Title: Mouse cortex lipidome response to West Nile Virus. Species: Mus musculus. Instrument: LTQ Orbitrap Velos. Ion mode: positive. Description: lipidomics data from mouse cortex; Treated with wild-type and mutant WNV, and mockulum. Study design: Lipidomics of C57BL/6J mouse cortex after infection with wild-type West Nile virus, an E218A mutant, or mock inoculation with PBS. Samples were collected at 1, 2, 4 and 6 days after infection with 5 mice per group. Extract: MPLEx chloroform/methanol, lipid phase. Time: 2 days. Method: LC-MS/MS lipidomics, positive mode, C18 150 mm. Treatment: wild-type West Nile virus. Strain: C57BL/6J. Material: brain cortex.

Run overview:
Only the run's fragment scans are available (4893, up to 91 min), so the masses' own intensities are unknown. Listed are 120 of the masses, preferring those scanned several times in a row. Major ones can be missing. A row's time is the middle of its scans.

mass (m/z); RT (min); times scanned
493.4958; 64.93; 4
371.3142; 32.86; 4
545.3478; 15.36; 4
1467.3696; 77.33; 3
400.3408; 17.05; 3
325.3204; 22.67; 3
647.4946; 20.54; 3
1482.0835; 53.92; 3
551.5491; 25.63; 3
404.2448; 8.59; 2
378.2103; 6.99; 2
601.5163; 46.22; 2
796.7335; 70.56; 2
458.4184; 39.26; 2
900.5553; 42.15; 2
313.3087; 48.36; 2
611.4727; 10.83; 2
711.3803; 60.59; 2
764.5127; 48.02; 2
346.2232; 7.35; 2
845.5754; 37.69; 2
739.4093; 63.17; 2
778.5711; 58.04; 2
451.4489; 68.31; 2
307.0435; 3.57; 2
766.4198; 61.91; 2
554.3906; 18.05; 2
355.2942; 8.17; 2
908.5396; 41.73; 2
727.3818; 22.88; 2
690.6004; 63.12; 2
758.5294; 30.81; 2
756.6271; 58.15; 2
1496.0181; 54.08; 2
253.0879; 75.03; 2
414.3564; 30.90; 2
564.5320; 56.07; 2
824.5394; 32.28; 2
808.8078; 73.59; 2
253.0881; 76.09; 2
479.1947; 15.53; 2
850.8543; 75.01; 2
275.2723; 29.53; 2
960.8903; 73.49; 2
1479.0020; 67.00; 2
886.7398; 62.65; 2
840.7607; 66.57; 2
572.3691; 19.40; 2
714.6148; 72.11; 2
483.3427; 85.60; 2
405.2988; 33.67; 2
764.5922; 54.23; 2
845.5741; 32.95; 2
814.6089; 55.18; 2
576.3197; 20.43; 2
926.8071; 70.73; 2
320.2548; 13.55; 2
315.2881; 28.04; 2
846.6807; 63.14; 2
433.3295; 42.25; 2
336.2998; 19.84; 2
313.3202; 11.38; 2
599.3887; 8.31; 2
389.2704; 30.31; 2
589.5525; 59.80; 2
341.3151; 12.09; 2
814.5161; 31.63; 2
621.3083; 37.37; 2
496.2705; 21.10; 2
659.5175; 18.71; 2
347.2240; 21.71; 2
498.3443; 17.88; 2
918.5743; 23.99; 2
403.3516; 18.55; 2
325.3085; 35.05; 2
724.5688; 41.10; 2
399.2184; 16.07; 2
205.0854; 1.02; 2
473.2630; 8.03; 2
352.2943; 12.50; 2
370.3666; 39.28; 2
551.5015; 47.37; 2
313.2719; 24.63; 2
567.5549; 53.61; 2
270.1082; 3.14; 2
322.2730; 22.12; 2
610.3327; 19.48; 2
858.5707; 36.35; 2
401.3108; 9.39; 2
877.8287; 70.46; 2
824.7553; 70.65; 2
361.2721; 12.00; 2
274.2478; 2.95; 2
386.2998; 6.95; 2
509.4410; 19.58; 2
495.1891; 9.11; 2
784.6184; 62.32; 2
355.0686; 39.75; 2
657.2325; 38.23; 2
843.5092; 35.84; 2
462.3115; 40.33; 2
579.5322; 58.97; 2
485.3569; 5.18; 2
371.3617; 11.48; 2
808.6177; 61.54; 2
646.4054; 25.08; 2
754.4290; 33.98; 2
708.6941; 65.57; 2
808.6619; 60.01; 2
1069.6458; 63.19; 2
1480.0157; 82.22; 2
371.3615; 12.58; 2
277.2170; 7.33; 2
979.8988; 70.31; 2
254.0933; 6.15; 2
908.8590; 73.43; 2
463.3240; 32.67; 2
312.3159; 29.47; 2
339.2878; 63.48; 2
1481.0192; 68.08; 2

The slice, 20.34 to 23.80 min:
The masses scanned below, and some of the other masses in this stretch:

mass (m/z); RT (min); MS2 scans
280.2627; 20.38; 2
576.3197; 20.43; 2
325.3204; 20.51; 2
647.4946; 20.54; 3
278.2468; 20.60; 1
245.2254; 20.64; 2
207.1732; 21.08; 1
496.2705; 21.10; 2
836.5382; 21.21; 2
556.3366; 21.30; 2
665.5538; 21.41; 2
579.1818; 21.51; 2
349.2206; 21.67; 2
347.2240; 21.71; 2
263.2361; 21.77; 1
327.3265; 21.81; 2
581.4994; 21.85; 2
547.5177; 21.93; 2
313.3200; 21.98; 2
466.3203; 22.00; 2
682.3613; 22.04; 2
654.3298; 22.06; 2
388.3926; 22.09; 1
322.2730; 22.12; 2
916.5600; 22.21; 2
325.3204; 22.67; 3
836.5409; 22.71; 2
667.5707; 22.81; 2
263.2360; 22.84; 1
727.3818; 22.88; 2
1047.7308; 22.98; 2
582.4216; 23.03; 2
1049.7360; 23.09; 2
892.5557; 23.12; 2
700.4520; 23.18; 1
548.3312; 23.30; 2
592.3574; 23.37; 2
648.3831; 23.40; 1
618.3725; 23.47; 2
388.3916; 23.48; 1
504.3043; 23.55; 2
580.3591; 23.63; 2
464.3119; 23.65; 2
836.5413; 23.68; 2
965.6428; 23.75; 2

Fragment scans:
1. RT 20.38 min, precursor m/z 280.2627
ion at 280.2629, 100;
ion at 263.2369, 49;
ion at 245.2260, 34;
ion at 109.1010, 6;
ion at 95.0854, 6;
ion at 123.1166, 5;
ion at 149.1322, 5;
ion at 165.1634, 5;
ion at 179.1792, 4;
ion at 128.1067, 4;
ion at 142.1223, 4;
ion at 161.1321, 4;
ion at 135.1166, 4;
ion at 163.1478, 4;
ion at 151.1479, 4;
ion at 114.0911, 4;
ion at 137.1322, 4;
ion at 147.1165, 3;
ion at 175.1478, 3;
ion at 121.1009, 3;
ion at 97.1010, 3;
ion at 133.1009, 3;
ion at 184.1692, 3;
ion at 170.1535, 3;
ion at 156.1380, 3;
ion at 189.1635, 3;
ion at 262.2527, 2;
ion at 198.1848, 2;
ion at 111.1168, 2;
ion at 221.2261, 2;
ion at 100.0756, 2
Ion formula C18H34NO+; adduct and structure open. (p = 1.00). Class: Fatty Acyls.
Assigned peaks:
  95.0854: C7H11+
  97.1010: C7H13+
  100.0756: C5H10NO+
  109.1010: C8H13+
  111.1168: C8H15+
  114.0911: C6H12NO+
  121.1009: C9H13+
  123.1166: C9H15+
  128.1067: C7H14NO+
  133.1009: C10H13+
  135.1166: C10H15+
  137.1322: C10H17+
  142.1223: C8H16NO+
  147.1165: C11H15+
  149.1322: C11H17+
  151.1479: C11H19+
  156.1380: C9H18NO+
  163.1478: C12H19+
  165.1634: C12H21+
  170.1535: C10H20NO+
  179.1792: C13H23+
  184.1692: C11H22NO+ loss of C7H12
  198.1848: C12H24NO+ loss of C6H10
  221.2261: C16H29+ loss of C2H5NO
  245.2260: C18H29+ loss of H2O + NH3
  262.2527: C18H32N+ loss of H2O
  263.2369: C18H31O+ loss of NH3
  280.2629: precursor

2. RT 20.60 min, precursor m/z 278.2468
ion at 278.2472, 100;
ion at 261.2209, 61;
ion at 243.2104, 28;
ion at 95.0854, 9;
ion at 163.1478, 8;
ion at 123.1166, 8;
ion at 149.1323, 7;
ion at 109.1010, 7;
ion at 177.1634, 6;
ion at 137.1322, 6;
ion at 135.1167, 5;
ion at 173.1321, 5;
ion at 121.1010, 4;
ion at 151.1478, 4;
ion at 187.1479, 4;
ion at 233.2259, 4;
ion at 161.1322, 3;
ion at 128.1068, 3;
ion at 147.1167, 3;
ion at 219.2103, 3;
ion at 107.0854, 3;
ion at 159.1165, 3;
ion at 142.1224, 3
Ion formula C18H32NO+; adduct and structure open. (p = 0.98).
Assigned peaks:
  95.0854: C7H11+
  107.0854: C8H11+
  109.1010: C8H13+
  121.1010: C9H13+
  123.1166: C9H15+
  128.1068: C7H14NO+
  135.1167: C10H15+
  137.1322: C10H17+
  142.1224: C8H16NO+
  147.1167: C11H15+
  149.1323: C11H17+
  151.1478: C11H19+
  161.1322: C12H17+
  163.1478: C12H19+
  177.1634: C13H21+
  219.2103: C16H27+ loss of C2H5NO
  233.2259: C17H29+ loss of CH3NO
  243.2104: C18H27+ loss of H2O + NH3
  261.2209: C18H29O+ loss of NH3
  278.2472: precursor

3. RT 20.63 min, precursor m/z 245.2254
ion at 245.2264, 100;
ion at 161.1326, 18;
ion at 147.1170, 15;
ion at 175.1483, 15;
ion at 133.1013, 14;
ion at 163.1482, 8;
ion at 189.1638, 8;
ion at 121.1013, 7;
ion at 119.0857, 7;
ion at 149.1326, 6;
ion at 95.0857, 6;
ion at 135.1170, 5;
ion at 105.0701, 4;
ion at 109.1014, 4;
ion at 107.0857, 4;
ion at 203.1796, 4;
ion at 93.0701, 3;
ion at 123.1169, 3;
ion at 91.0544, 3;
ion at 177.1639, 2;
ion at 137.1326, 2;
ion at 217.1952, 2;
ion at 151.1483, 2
Ion formula C18H29+; adduct and structure open. (p = 1.00).
Assigned peaks:
  91.0544: C7H7+
  93.0701: C7H9+
  95.0857: C7H11+
  105.0701: C8H9+
  107.0857: C8H11+
  109.1014: C8H13+
  119.0857: C9H11+
  121.1013: C9H13+
  123.1169: C9H15+
  133.1013: C10H13+
  135.1170: C10H15+
  137.1326: C10H17+
  147.1170: C11H15+ loss of C7H14
  149.1326: C11H17+ loss of C7H12
  151.1483: C11H19+ loss of C7H10
  161.1326: C12H17+ loss of C6H12
  163.1482: C12H19+ loss of C6H10
  175.1483: C13H19+ loss of C5H10
  177.1639: C13H21+ loss of C5H8
  189.1638: C14H21+ loss of C4H8
  203.1796: C15H23+ loss of C3H6
  217.1952: C16H25+ loss of C2H4
  245.2264: precursor

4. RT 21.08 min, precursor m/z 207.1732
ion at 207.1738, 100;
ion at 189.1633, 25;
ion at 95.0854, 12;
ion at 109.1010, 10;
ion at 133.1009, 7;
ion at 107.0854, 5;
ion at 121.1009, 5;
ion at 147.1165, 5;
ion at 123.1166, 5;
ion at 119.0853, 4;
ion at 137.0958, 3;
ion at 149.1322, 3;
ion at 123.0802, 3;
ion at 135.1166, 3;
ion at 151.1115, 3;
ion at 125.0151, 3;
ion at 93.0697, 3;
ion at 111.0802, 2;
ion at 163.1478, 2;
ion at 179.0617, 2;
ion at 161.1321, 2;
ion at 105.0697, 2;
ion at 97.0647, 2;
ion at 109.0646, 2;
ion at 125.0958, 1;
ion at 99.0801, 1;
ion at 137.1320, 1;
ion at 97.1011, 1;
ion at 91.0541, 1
Ion formula C14H23O+; adduct and structure open. (p = 1.00).
Assigned peaks:
  91.0541: C7H7+
  93.0697: C7H9+
  95.0854: C7H11+
  97.0647: C6H9O+
  97.1011: C7H13+
  99.0801: C6H11O+
  105.0697: C8H9+
  107.0854: C8H11+
  109.0646: C7H9O+ loss of C7H14
  109.1010: C8H13+ loss of C6H10O
  111.0802: C7H11O+ loss of C7H12
  119.0853: C9H11+ loss of C5H12O
  121.1009: C9H13+ loss of C5H10O
  123.0802: C8H11O+ loss of C6H12
  123.1166: C9H15+ loss of C5H8O
  125.0958: C8H13O+ loss of C6H10
  133.1009: C10H13+ loss of C4H10O
  135.1166: C10H15+ loss of C4H8O
  137.0958: C9H13O+ loss of C5H10
  137.1320: C10H17+ loss of C4H6O
  147.1165: C11H15+ loss of C3H8O
  149.1322: C11H17+ loss of C3H6O
  151.1115: C10H15O+ loss of C4H8
  161.1321: C12H17+ loss of C2H6O
  163.1478: C12H19+ loss of C2H4O
  189.1633: C14H21+ loss of H2O
  207.1738: precursor

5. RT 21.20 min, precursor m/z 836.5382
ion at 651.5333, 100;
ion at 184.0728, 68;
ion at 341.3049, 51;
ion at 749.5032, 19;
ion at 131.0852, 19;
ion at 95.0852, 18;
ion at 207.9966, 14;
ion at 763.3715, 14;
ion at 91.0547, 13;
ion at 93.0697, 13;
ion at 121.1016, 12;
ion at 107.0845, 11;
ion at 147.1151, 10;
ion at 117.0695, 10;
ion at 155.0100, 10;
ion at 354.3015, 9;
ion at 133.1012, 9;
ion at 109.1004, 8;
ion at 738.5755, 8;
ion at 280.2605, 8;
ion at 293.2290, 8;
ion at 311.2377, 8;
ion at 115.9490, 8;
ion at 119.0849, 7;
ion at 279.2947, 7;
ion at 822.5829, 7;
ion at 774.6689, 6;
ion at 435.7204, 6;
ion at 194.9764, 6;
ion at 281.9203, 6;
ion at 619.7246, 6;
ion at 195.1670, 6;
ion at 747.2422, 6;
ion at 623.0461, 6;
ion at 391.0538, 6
Fragments are those of a phosphatidylserine. Mass fits PS 40:6, C46H78NO10P, as [M+H]+. Sum composition; the individual chains are not resolved.
Assigned peaks:
  91.0547: C7H7+
  93.0697: C7H9+
  95.0852: C7H11+
  107.0845: C8H11+
  109.1004: C8H13+
  117.0695: C9H9+
  119.0849: C9H11+
  121.1016: C9H13+
  131.0852: C10H11+
  133.1012: C10H13+
  155.0100: C3H8O5P+
  311.2377: C22H31O+
  341.3049: C21H41O3+

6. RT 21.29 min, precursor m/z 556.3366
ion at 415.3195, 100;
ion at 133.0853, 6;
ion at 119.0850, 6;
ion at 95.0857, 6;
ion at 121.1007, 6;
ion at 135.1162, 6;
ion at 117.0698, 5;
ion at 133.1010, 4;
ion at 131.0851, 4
LPE 24:5, C29H50NO7P, [M+H]+; lysophosphatidylethanolamine by its class-specific fragments.
Assigned peaks:
  95.0857: C7H11+
  117.0698: C9H9+
  119.0850: C9H11+
  121.1007: C9H13+
  131.0851: C10H11+
  133.1010: C10H13+
  135.1162: C10H15+
  415.3195: C27H43O3+

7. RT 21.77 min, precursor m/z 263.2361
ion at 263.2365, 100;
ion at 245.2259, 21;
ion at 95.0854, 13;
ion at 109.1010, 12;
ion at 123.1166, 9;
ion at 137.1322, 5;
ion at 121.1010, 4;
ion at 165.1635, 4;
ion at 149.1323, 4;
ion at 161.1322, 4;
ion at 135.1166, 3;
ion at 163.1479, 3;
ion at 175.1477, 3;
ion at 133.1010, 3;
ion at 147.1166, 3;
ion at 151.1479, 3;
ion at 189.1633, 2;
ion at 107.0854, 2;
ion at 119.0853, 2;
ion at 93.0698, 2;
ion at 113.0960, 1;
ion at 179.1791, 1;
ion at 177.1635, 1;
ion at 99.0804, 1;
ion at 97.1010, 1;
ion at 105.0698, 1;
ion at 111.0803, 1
Ion formula C18H31O+; adduct and structure open. (p = 1.00).
Assigned peaks:
  93.0698: C7H9+
  95.0854: C7H11+
  97.1010: C7H13+
  99.0804: C6H11O+
  105.0698: C8H9+
  107.0854: C8H11+
  109.1010: C8H13+
  111.0803: C7H11O+
  113.0960: C7H13O+
  119.0853: C9H11+
  121.1010: C9H13+
  123.1166: C9H15+
  133.1010: C10H13+
  135.1166: C10H15+
  137.1322: C10H17+
  147.1166: C11H15+
  149.1323: C11H17+
  151.1479: C11H19+
  161.1322: C12H17+
  163.1479: C12H19+
  165.1635: C12H21+ loss of C6H10O
  175.1477: C13H19+ loss of C5H12O
  177.1635: C13H21+ loss of C5H10O
  179.1791: C13H23+ loss of C5H8O
  189.1633: C14H21+ loss of C4H10O
  245.2259: C18H29+ loss of H2O
  263.2365: precursor

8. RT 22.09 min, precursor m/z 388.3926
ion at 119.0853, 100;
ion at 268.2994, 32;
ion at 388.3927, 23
Ion formula C27H50N+; adduct and structure open. (p = 1.00). Class: Benzene and substituted derivatives.
Assigned peaks:
  119.0853: C9H11+
  268.2994: C18H38N+
  388.3927: precursor

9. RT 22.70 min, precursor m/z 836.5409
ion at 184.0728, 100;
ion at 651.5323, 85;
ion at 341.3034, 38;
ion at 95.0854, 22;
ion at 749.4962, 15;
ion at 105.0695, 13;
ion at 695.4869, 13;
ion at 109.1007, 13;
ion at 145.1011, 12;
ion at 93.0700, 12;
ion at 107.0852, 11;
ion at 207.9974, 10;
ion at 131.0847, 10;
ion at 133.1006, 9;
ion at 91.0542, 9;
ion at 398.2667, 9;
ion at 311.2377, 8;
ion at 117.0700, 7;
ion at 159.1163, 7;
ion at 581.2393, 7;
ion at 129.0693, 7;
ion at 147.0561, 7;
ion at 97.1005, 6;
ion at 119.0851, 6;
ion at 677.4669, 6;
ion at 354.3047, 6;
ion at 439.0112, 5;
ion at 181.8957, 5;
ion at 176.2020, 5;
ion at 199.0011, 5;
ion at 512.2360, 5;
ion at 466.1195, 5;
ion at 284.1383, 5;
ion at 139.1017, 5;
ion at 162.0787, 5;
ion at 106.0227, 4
phosphatidylserine; PS 40:6; C46H78NO10P; [M+H]+. Only the total of carbons and double bonds is known.
Assigned peaks:
  91.0542: C7H7+
  93.0700: C7H9+
  95.0854: C7H11+
  97.1005: C7H13+
  105.0695: C8H9+
  107.0852: C8H11+
  109.1007: C8H13+
  117.0700: C9H9+
  119.0851: C9H11+
  129.0693: C10H9+
  131.0847: C10H11+
  133.1006: C10H13+
  145.1011: C11H13+
  159.1163: C12H15+
  311.2377: C22H31O+
  341.3034: C21H41O3+
  677.4669: C43H66O4P+

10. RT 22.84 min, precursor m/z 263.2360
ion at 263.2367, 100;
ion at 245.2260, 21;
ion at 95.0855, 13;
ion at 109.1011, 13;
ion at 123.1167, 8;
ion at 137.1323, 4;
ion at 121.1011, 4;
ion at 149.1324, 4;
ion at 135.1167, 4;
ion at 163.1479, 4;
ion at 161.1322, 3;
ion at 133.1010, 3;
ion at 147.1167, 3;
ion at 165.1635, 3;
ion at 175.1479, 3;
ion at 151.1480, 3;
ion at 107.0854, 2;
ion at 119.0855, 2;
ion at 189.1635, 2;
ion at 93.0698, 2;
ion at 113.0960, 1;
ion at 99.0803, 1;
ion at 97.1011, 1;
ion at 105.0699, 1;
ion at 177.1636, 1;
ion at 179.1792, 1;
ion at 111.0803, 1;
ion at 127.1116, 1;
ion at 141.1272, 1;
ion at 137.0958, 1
Ion formula C18H31O+; adduct and structure open. (p = 1.00). Class: Fatty Acyls.
Assigned peaks:
  93.0698: C7H9+
  95.0855: C7H11+
  97.1011: C7H13+
  99.0803: C6H11O+
  105.0699: C8H9+
  107.0854: C8H11+
  109.1011: C8H13+
  111.0803: C7H11O+
  113.0960: C7H13O+
  119.0855: C9H11+
  121.1011: C9H13+
  123.1167: C9H15+
  127.1116: C8H15O+
  133.1010: C10H13+
  135.1167: C10H15+
  137.0958: C9H13O+
  137.1323: C10H17+
  141.1272: C9H17O+
  147.1167: C11H15+
  149.1324: C11H17+
  151.1480: C11H19+
  161.1322: C12H17+
  163.1479: C12H19+
  165.1635: C12H21+ loss of C6H10O
  175.1479: C13H19+ loss of C5H12O
  177.1636: C13H21+ loss of C5H10O
  179.1792: C13H23+ loss of C5H8O
  189.1635: C14H21+ loss of C4H10O
  245.2260: C18H29+ loss of H2O
  263.2367: precursor

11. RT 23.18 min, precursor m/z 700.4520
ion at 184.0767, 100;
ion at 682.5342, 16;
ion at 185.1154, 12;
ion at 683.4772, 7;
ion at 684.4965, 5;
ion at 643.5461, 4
Ion formula probably C37H67NO9P+.

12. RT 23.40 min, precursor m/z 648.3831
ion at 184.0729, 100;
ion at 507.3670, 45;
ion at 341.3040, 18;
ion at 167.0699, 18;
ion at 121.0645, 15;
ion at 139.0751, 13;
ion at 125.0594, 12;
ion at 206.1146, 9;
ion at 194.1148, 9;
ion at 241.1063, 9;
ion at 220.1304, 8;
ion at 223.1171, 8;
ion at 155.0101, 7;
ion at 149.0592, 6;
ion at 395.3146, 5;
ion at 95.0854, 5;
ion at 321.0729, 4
Ion formula C32H59NO10P+; adduct and structure open. (p = 0.96). Class: Glycerophospholipids.
Assigned peaks:
  95.0854: C7H11+
  121.0645: C8H9O+
  125.0594: C7H9O2+
  139.0751: C8H11O2+
  149.0592: C9H9O2+
  155.0101: C3H8O5P+
  167.0699: C9H11O3+
  184.0729: C5H15NO4P+
  223.1171: C9H19O6+
  241.1063: C12H17O5+
  321.0729: C12H18O8P+
  341.3040: C21H41O3+
  395.3146: C24H43O4+
  507.3670: C30H51O6+

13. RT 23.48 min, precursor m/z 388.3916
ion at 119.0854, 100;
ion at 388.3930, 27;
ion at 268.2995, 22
Ion formula C27H50N+; adduct and structure open. (p = 1.00). Class: Benzene and substituted derivatives.
Assigned peaks:
  119.0854: C9H11+
  268.2995: C18H38N+
  388.3930: precursor

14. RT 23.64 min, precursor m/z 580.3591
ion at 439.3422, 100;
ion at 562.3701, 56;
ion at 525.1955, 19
Ion formula C28H55NO9P+; adduct and structure open. (p = 0.96). Class: Glycerophospholipids.
Assigned peaks:
  439.3422: C26H47O5+

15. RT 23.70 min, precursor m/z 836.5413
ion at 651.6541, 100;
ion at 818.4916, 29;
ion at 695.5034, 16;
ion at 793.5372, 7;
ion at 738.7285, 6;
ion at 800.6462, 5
Ion formula C46H79NO10P+; adduct and structure open. A better scan would help confirm this. Much of the strong signal is not assigned to this ion.

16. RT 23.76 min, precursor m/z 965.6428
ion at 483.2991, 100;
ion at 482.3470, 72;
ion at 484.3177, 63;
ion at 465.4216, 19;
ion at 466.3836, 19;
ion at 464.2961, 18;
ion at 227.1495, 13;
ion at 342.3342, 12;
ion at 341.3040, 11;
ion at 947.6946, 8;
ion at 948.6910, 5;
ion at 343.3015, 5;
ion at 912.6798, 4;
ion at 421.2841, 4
Ion formula probably C46H97N2O14P2+. The selected precursor is its M+2 isotope peak. (p = 0.76)

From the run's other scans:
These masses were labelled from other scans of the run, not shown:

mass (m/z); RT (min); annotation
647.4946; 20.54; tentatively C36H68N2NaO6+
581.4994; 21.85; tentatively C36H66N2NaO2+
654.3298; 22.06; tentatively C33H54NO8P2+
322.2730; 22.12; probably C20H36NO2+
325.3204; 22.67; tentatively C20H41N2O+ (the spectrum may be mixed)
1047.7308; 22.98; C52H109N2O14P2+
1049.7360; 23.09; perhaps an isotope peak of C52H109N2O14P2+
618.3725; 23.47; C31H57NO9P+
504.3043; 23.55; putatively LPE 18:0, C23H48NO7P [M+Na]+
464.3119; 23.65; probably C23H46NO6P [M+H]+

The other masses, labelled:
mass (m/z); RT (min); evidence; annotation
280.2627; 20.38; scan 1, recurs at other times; C18H34NO+ (perhaps background, or a peak's tail)
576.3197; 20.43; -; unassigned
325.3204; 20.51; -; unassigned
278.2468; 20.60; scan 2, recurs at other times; C18H32NO+ (perhaps background, or a peak's tail)
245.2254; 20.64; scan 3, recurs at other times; C18H29+ (perhaps background, or a peak's tail)
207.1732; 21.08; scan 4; C14H23O+
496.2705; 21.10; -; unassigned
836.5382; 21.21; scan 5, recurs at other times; PS 40:6, C46H78NO10P [M+H]+ (perhaps background, or a peak's tail)
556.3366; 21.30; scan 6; LPE 24:5, C29H50NO7P [M+H]+
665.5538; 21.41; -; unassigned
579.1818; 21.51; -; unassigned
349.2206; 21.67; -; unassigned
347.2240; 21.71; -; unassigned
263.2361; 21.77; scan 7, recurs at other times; C18H31O+ (perhaps background, or a peak's tail)
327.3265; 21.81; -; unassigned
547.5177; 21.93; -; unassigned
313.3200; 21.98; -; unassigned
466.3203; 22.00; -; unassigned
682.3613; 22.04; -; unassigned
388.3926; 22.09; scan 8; C27H50N+
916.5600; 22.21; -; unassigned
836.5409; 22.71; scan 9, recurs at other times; PS 40:6, C46H78NO10P [M+H]+ (perhaps background, or a peak's tail)
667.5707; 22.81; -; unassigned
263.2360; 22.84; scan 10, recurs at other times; C18H31O+ (perhaps background, or a peak's tail)
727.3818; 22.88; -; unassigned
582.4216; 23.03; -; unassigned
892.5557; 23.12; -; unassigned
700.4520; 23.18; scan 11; tentatively C37H67NO9P+
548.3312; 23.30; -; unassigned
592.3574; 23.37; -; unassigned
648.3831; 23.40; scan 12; C32H59NO10P+
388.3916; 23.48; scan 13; C27H50N+
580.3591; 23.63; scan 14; C28H55NO9P+
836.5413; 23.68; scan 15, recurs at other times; probably C46H79NO10P+ (the spectrum may be mixed) (perhaps background, or a peak's tail)
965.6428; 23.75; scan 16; perhaps an isotope peak of C46H97N2O14P2+